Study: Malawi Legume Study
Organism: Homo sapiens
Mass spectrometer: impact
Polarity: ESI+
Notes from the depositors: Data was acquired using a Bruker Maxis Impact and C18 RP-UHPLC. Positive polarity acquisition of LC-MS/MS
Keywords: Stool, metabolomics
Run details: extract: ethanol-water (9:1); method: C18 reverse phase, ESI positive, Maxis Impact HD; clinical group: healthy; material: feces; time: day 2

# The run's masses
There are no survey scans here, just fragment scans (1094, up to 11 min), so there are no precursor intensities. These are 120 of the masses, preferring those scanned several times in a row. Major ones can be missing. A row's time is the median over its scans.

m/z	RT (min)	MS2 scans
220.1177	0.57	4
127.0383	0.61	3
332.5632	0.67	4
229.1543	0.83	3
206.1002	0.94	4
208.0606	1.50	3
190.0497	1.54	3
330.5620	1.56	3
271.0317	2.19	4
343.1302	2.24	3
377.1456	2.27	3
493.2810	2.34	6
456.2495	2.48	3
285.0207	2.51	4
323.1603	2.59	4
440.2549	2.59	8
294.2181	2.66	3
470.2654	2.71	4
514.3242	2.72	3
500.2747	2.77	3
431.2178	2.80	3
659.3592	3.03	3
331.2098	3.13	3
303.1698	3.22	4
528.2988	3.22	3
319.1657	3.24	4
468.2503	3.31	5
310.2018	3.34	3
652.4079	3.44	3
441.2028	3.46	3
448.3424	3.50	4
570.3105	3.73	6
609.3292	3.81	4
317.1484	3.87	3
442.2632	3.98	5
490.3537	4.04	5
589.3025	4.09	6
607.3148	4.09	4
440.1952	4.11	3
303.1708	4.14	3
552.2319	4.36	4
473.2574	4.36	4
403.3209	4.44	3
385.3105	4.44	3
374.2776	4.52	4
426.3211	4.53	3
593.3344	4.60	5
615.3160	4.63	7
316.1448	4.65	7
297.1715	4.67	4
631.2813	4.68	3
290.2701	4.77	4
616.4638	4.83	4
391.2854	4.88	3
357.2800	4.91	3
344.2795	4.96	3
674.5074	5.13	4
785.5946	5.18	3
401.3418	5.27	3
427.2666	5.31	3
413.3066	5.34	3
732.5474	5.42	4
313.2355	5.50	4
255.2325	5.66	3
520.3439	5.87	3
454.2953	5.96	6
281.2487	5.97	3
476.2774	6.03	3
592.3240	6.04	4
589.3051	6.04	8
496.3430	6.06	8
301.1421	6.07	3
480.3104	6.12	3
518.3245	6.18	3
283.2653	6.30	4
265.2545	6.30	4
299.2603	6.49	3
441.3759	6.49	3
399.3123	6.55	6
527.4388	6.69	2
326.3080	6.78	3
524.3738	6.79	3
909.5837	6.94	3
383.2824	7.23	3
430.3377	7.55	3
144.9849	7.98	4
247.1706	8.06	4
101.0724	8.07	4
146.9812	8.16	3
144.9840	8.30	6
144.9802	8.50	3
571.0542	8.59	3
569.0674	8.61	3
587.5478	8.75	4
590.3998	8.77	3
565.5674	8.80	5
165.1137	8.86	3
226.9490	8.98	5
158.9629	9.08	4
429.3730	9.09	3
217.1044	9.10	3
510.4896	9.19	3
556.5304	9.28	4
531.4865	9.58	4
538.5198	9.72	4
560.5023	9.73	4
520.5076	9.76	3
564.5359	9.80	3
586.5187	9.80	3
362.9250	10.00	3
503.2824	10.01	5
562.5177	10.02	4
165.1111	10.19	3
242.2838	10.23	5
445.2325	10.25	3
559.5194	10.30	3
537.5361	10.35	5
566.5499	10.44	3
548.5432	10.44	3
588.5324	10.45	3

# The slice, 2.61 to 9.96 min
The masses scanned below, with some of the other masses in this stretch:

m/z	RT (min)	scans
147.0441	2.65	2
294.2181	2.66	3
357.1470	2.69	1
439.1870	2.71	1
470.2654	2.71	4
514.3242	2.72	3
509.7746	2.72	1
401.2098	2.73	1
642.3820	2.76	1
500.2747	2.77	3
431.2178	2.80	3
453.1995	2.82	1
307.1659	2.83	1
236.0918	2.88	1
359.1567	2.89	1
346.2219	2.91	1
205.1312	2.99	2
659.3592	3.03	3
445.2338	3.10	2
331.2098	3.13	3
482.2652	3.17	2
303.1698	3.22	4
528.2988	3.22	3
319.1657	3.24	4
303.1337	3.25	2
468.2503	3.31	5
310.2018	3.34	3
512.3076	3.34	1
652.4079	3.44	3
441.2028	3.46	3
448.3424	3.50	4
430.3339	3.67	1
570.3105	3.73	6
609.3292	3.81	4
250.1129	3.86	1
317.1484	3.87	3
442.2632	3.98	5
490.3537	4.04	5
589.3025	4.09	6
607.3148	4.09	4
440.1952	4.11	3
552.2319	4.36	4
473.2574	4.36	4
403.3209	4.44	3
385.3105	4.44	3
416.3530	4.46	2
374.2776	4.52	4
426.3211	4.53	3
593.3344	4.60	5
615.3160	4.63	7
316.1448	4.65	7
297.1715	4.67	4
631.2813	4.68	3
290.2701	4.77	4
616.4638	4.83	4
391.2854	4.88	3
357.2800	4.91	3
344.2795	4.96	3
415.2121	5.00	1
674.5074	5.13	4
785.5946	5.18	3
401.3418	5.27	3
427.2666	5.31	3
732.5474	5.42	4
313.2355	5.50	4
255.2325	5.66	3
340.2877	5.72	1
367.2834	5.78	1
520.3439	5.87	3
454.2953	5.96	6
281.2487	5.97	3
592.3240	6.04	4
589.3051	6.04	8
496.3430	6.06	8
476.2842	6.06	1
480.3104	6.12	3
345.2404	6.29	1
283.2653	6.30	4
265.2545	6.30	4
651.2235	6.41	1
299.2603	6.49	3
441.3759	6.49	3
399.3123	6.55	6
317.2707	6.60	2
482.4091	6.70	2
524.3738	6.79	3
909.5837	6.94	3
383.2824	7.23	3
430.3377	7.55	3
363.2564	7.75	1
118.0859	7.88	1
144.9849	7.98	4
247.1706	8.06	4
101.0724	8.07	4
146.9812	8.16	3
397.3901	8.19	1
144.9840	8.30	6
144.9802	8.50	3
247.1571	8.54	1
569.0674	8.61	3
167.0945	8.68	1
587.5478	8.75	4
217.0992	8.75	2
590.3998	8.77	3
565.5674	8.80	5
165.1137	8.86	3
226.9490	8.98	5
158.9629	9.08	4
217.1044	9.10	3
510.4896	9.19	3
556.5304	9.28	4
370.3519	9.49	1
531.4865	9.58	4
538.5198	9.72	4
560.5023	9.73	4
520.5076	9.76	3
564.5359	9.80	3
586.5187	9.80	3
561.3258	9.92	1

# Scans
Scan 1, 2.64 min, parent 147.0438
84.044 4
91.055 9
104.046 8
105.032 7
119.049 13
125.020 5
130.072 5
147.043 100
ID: Best ion formula, uncertain: C9H7O2+. This scan alone may not settle the call.

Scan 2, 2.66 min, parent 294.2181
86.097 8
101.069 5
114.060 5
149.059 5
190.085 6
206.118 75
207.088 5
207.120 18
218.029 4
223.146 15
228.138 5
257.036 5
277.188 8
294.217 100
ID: Ion C16H28N3O2+, likely [M+H]+ of C16H27N3O2; structure open.
Possible structures for C16H27N3O2 [M+H]+ (probability): COc1cc(C(=O)NCCCNCCCCN)ccc1C (in silico) (9%); Cc1ccc(OCC(=O)NCCCNCCCCN)cc1 (in silico) (4%); COc1cccc(CC(=O)NCCCNCCCCN)c1 (in silico) (3%); not listed (84%)
Annotated peaks: m/z 86.097 C5H12N+; m/z 149.059 C9H9O2+ (loss of C7H19N3); m/z 206.118 C12H16NO2+ (loss of C4H12N2); m/z 294.217 precursor

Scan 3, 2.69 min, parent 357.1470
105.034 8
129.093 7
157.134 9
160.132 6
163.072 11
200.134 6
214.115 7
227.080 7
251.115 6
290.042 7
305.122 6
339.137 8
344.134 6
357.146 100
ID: Best ion formula, uncertain: C19H21N2O5+. This scan alone may not settle the call.

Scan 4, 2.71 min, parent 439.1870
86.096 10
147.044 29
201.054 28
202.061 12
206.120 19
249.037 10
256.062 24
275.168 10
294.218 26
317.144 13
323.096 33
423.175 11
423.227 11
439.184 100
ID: Best ion formula, uncertain: C24H27N2O6+. This scan alone may not settle the call.

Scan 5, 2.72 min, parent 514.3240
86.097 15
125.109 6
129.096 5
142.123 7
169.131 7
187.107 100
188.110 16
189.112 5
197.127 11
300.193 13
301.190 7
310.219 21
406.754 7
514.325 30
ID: Ion C24H44N5O7+, likely [M+H]+ of C24H43N5O7; structure open.
Annotated peaks: m/z 86.097 C5H12N+; m/z 142.123 C8H16NO+; m/z 300.193 C14H26N3O4+; m/z 310.219 C21H28NO+; m/z 514.325 precursor

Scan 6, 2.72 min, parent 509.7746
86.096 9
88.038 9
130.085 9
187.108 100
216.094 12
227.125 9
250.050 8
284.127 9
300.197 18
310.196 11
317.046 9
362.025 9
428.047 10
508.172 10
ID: Low-mass fragments fit 88.038 C3H6NO2+, 86.096 C5H12N+.

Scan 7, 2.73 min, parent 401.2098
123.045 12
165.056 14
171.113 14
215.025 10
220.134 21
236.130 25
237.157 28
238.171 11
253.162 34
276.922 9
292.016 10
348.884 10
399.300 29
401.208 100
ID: Best ion formula, uncertain: C22H29N2O5+. This scan alone may not settle the call.

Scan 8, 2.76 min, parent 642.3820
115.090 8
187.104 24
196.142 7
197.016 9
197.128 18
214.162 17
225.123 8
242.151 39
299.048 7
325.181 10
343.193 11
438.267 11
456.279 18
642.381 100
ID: Ion C29H52N7O9+, likely [M+H]+ of C29H51N7O9; structure open. This scan alone may not settle the call.
Annotated peaks: m/z 196.142 C5H18N5O3+; m/z 197.128 C10H17N2O2+; m/z 225.123 C11H17N2O3+; m/z 242.151 C11H20N3O3+; m/z 642.381 precursor

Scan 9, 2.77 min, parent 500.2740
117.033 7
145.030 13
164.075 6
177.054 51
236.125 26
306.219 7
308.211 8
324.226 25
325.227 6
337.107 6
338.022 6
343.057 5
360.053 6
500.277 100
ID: Ion C27H38N3O6+, likely [M+H]+ of C27H37N3O6; structure open.
Possible structures for C27H37N3O6 [M+H]+ (probability): COc1cc(C=CC(=O)NCCCCNCCCNC(=O)CCc2ccc(O)c(OC)c2)ccc1O (in silico) (10%); COc1cc(C=CC(=O)NCCCCNCCCNC(O)C=Cc2ccc(O)c(OC)c2)ccc1O (5%); not listed (85%)
Annotated peaks: m/z 117.033 C8H5O+; m/z 177.054 C10H9O3+; m/z 236.125 C8H18N3O5+; m/z 306.219 C17H28N3O2+ (loss of C10H10O4); m/z 308.211 C20H26N3+ (loss of C7H12O6); m/z 500.277 precursor

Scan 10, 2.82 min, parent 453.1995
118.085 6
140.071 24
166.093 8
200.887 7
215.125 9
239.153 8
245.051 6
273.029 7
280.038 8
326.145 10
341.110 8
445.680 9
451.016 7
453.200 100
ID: Best ion formula, uncertain: C23H30N2NaO6+. This ion alone may not settle the call.

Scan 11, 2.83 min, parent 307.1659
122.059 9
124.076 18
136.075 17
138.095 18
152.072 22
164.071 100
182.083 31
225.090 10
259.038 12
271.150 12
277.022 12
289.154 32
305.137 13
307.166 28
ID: Ion C16H23N2O4+, likely [M+H]+ of C16H22N2O4; structure open.
Annotated peaks: m/z 122.059 C7H8NO+ (loss of C9H15NO3); m/z 124.076 C7H10NO+ (loss of C9H13NO3); m/z 136.075 C8H10NO+ (loss of C8H13NO3); m/z 164.071 C9H10NO2+ (loss of C7H13NO2); m/z 225.090 C15H13O2+; m/z 289.154 C16H21N2O3+ (loss of H2O); m/z 307.166 precursor

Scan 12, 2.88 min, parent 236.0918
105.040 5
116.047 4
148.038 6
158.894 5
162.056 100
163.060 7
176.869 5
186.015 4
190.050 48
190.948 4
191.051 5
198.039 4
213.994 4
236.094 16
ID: Ion C12H14NO4+, likely [M+H]+ of C12H13NO4; structure open. This scan alone may not settle the call.
Annotated peaks: m/z 148.038 C8H6NO2+ (loss of C4H8O2); m/z 162.056 C9H8NO2+ (loss of C3H6O2); m/z 190.050 C10H8NO3+ (loss of C2H6O); m/z 236.094 precursor

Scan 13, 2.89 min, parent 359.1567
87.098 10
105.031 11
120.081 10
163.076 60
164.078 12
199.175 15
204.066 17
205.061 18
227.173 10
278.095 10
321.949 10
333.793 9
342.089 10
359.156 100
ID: Best ion formula, uncertain: C17H24N2NaO5+. This ion alone may not settle the call.

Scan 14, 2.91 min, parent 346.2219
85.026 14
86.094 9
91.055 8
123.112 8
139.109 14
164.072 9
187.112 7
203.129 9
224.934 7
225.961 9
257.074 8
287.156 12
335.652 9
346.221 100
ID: The ion is C17H32NO6+. This scan alone may not settle the call.

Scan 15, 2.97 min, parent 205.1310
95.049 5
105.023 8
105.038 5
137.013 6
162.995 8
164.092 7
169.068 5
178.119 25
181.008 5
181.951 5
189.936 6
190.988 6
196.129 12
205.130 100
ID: Best ion formula, uncertain: C10H18N2NaO+. This scan alone may not settle the call.

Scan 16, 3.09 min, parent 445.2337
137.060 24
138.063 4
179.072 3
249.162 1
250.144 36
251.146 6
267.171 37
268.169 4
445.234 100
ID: [M+H]+ of C24H32N2O6; best candidate, uncertain: JBIR-94, COc1cc(CCC(=O)NCCCCNC(=O)CCc2ccc(O)c(OC)c2)ccc1O.
Possible structures for C24H32N2O6 [M+H]+ (probability): JBIR-94, COc1cc(CCC(=O)NCCCCNC(=O)CCc2ccc(O)c(OC)c2)ccc1O (67%); not listed (33%)
Annotated peaks: m/z 137.060 C8H9O2+; m/z 179.072 C10H11O3+; m/z 250.144 C14H20NO3+ (loss of C10H13NO3); m/z 267.171 C14H23N2O3+ (loss of C10H10O3); m/z 268.169 C18H22NO+ (loss of C6H11NO5); m/z 445.234 precursor

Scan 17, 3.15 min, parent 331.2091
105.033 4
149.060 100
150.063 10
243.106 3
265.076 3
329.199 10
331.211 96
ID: No annotation.

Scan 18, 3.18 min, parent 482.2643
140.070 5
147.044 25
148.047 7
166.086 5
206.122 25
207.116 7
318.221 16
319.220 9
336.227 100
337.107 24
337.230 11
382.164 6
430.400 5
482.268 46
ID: Ion C27H36N3O5+, likely [M+H]+ of C27H35N3O5; structure open. This scan alone may not settle the call.
Possible structures for C27H35N3O5 [M+H]+ (probability): CC(=O)NCCCCN(CCCNC(=O)CCc1ccc(O)cc1)C(=O)C=Cc1ccc(O)cc1 (in silico) (12%); not listed (88%)
Annotated peaks: m/z 140.070 C7H10NO2+; m/z 147.044 C9H7O2+; m/z 166.086 C9H12NO2+; m/z 207.116 C16H15+; m/z 318.221 C23H28N+ (loss of C4H8N2O5); m/z 336.227 C18H30N3O3+ (loss of C9H6O2); m/z 337.107 C20H17O5+ (loss of C7H19N3); m/z 382.164 C22H24NO5+ (loss of C5H12N2); m/z 482.268 precursor

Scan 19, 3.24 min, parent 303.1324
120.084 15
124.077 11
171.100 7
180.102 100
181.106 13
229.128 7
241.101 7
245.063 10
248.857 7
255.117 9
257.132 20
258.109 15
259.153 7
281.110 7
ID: Ion C16H19N2O4+, likely [M+H]+ of C16H18N2O4; structure open. This scan alone may not settle the call.
Annotated peaks: m/z 124.077 C7H10NO+ (loss of C9H9NO3); m/z 180.102 C10H14NO2+ (loss of C6H5NO2)

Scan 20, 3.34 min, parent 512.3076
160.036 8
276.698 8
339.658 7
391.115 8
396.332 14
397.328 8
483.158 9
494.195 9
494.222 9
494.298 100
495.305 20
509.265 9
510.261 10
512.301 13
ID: Best ion formula, uncertain: C27H46NO6S+. This scan alone may not settle the call.

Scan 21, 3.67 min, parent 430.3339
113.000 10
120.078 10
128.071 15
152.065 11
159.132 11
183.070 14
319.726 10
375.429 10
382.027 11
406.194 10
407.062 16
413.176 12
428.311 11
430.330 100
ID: Best ion formula, uncertain: C27H44NO3+. This scan alone may not settle the call.

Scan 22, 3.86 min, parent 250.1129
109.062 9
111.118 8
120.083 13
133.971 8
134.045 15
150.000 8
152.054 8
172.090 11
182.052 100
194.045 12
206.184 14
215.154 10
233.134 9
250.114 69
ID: The ion is C11H16N5S+. This scan alone may not settle the call. Much of the strong signal is not assigned to this ion.

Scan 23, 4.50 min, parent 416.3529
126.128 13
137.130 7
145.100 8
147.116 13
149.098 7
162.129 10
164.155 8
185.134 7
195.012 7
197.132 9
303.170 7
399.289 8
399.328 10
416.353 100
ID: The ion is C27H46NO2+.

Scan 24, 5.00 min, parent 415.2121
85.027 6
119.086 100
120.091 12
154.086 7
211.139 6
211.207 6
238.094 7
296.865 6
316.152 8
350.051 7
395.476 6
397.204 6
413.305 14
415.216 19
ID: Ion C24H31O6+, likely [M+H]+ of C24H30O6; structure open.
Annotated peaks: m/z 119.086 C9H11+; m/z 397.204 C24H29O5+ (loss of H2O); m/z 415.216 precursor

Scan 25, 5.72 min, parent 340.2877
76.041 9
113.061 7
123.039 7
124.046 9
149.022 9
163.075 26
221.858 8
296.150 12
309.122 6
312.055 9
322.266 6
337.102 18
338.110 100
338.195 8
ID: The ion is C20H38NO3+. This scan alone may not settle the call. Much of the strong signal is not assigned to this ion.

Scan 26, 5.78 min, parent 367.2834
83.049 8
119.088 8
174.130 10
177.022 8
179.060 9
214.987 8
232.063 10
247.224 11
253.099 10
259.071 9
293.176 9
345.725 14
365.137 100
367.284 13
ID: The ion is C20H40NaO4+. This ion alone may not settle the call. Much of the strong signal is not assigned to this ion.

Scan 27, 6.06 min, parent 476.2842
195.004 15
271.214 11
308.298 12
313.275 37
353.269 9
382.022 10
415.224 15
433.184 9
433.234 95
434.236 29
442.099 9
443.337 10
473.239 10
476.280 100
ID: Formula candidates: C23H42NO9+, score 0.20.

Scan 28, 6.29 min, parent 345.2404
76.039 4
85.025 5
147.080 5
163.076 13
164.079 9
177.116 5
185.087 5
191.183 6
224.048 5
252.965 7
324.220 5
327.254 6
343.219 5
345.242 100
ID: Best ion formula, uncertain: C20H34NaO3+. This ion alone may not settle the call.

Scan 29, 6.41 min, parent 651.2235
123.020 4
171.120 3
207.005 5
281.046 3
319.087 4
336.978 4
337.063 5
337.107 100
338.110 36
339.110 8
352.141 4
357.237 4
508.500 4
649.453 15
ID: Best ion formula, uncertain: C36H36NaO10+. This scan alone may not settle the call.

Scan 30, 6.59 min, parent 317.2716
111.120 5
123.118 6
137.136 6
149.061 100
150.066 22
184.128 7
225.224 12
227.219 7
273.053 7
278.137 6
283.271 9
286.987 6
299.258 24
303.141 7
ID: The ion is C18H37O4+. This scan alone may not settle the call.

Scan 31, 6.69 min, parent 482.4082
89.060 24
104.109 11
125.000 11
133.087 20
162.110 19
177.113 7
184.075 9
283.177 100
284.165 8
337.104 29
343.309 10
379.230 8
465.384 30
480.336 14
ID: Mass differences fit NH3 to 465.384. Low-mass fragments fit 89.060 C4H9O2+. Commonly read as 89.060 (polyethylene glycol unit), though other structures fit.

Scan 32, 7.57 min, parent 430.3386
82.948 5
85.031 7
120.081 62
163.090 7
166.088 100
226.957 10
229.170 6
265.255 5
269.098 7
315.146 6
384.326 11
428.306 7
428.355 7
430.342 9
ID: Low-mass fragments fit 166.088 C9H12NO2+, 120.081 C8H10N+. Commonly read as 120.081 (phenylalanine immonium), though other structures fit.

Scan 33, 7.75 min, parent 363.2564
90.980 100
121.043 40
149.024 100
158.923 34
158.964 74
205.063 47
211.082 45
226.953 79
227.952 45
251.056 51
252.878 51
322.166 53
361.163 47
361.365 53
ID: Best ion formula, uncertain: C22H35O4+. This scan alone may not settle the call. Much of the strong signal is not assigned to this ion.

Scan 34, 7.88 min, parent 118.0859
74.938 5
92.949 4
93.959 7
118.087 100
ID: Best ion formula, uncertain: C5H12NO2+.

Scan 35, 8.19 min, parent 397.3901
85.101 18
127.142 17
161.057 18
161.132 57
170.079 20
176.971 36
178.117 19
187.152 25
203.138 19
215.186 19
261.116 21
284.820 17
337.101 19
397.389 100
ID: Low-mass fragments fit 161.132 C12H17+, 85.101 C6H13+.

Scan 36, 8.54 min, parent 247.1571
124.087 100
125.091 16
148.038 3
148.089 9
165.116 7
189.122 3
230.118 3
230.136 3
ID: Formula candidates: C13H19N4O+, score 0.09.

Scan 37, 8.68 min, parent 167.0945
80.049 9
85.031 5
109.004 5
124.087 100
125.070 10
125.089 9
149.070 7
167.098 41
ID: Ion C7H11N4O+, likely [M+H]+ of C7H10N4O; structure open.
Possible structures for C7H10N4O [M+H]+ (probability): (2,6-dimethylpyrimidin-4-yl)urea, Cc1cc(NC(N)=O)nc(C)n1 (25%); not listed (75%)
Annotated peaks: m/z 80.049 C5H6N+ (loss of C2H5N3O); m/z 124.087 C6H10N3+ (loss of HNCO); m/z 125.070 C6H9N2O+ (loss of CH2N2)

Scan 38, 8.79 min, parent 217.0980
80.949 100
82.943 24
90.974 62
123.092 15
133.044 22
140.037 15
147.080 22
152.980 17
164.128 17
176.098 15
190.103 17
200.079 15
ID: Low-mass fragments fit 123.092 C7H11N2+.

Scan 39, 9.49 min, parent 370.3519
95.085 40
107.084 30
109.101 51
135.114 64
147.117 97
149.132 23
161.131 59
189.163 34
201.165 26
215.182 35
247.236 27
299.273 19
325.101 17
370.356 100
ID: Best ion formula, uncertain: C27H45+. The selected precursor is its M+1 isotope peak.

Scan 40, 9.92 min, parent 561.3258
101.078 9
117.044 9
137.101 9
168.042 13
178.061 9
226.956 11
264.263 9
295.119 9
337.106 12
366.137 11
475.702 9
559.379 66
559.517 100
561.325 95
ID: Low-mass fragments fit 117.044 C7H5N2+.

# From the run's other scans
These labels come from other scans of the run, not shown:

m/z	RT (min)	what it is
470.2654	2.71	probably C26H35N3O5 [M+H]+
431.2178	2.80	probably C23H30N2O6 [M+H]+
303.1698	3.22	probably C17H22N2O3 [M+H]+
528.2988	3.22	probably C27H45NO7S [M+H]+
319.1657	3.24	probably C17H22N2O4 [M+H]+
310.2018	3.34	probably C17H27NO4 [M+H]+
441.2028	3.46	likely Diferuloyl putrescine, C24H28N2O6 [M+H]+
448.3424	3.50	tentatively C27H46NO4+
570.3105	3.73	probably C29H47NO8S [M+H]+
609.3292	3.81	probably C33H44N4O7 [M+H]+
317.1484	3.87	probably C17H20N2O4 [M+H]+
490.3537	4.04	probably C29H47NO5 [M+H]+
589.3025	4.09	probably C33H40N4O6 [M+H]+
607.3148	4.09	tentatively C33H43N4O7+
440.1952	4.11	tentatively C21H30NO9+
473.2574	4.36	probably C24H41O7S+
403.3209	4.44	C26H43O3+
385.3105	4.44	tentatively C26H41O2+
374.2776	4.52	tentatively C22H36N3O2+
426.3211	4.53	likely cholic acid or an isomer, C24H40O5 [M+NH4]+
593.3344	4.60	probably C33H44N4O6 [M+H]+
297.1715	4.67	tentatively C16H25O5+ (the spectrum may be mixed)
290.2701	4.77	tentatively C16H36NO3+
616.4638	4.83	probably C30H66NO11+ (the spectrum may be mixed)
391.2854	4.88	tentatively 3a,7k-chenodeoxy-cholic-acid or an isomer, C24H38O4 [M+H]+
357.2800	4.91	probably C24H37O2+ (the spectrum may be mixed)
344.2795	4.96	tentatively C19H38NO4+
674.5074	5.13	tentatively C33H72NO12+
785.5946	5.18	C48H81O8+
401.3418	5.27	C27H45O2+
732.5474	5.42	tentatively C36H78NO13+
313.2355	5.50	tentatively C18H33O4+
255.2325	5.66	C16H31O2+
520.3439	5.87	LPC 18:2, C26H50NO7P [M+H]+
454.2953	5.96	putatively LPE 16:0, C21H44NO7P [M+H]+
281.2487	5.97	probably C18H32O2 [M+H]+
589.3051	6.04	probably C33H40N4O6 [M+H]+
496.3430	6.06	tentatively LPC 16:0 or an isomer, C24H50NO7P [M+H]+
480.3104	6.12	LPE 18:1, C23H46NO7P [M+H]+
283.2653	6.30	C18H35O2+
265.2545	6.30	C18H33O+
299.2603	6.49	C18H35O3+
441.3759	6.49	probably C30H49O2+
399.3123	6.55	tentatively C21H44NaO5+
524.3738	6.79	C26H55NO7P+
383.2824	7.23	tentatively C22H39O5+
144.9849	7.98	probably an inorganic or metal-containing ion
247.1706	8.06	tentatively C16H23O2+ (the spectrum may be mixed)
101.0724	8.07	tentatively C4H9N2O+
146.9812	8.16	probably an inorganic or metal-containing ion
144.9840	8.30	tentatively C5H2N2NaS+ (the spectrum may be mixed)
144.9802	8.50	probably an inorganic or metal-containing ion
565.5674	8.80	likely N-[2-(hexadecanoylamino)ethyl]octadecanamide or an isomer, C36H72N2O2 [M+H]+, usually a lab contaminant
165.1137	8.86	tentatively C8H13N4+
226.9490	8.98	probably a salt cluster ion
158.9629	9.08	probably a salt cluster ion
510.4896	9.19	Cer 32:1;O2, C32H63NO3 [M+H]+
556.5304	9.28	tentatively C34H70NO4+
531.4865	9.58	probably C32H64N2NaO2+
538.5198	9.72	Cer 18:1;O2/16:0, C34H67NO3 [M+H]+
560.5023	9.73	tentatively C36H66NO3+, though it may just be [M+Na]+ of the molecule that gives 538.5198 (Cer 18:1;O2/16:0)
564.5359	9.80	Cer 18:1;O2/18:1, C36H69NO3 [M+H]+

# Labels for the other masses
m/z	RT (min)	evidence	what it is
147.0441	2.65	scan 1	tentatively C9H7O2+
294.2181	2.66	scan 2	probably C16H27N3O2 [M+H]+
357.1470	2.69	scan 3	tentatively C19H21N2O5+
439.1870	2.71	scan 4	tentatively C24H27N2O6+
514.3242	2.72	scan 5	probably C24H43N5O7 [M+H]+
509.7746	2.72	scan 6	not assigned
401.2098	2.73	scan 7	tentatively C22H29N2O5+
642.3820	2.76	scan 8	probably C29H51N7O9 [M+H]+
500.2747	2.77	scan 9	probably C27H37N3O6 [M+H]+
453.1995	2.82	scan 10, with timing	probably [M+Na]+ of the molecule that gives 431.2178 (C23H30N2O6)
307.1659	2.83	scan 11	probably C16H22N2O4 [M+H]+
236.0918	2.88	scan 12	probably C12H13NO4 [M+H]+
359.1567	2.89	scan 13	tentatively C17H24N2NaO5+
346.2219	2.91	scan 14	probably C17H32NO6+
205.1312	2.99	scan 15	tentatively C10H18N2NaO+
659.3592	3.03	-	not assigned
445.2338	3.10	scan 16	tentatively JBIR-94, C24H32N2O6 [M+H]+
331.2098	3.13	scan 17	not assigned
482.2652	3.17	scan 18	probably C27H35N3O5 [M+H]+
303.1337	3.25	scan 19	probably C16H18N2O4 [M+H]+
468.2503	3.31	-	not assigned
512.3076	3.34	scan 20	tentatively C27H46NO6S+
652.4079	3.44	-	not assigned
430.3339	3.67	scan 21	tentatively C27H44NO3+
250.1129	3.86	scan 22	probably C11H16N5S+ (the spectrum may be mixed)
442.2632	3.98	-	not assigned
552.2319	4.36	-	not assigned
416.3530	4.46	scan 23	probably C27H46NO2+
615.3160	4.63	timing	probably [M+Na]+ of the molecule that gives 593.3344 (C33H44N4O6)
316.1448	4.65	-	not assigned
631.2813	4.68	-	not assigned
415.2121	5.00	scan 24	probably C24H30O6 [M+H]+
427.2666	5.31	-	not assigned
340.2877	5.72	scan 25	probably C20H38NO3+ (the spectrum may be mixed)
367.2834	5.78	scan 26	probably C20H40NaO4+ (the spectrum may be mixed)
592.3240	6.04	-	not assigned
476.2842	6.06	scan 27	not assigned
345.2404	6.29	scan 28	tentatively C20H34NaO3+
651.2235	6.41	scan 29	tentatively C36H36NaO10+
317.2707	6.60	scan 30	probably C18H37O4+
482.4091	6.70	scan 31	not assigned
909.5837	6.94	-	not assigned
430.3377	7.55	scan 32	not assigned
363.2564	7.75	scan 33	tentatively C22H35O4+ (the spectrum may be mixed)
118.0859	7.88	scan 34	tentatively C5H12NO2+
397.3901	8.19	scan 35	not assigned
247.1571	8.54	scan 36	not assigned
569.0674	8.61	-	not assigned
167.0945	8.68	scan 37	probably C7H10N4O [M+H]+
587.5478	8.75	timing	probably [M+Na]+ of the molecule that gives 565.5674 (likely N-[2-(hexadecanoylamino)ethyl]octadecanamide or an isomer), usually a lab contaminant
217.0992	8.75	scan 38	not assigned
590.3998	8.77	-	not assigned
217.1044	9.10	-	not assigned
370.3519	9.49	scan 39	perhaps an isotope peak of C27H45+
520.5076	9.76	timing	probably [M+H-H2O]+ of the molecule that gives 538.5198 (Cer 18:1;O2/16:0)
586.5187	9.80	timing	probably [M+Na]+ of the molecule that gives 564.5359 (Cer 18:1;O2/18:1)
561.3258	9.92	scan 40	not assigned

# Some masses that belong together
- At 2.80 min, 2 masses probably come from one molecule, C23H30N2O6: 431.2178 [M+H]+ and 453.1995 [M+Na]+.
- At 4.60 min, 2 masses probably come from one molecule, C33H44N4O6: 593.3344 [M+H]+ and 615.3160 [M+Na]+.
- At 8.80 min, 2 masses probably come from one molecule, likely N-[2-(hexadecanoylamino)ethyl]octadecanamide or an isomer (C36H72N2O2), usually a lab contaminant: 565.5674 [M+H]+ and 587.5478 [M+Na]+.
- At 9.72 min, 2 masses probably come from one molecule, Cer 18:1;O2/16:0 (C34H67NO3): 538.5198 [M+H]+ and 520.5076 [M+H-H2O]+.
- At 9.80 min, 2 masses probably come from one molecule, Cer 18:1;O2/18:1 (C36H69NO3): 564.5359 [M+H]+ and 586.5187 [M+Na]+.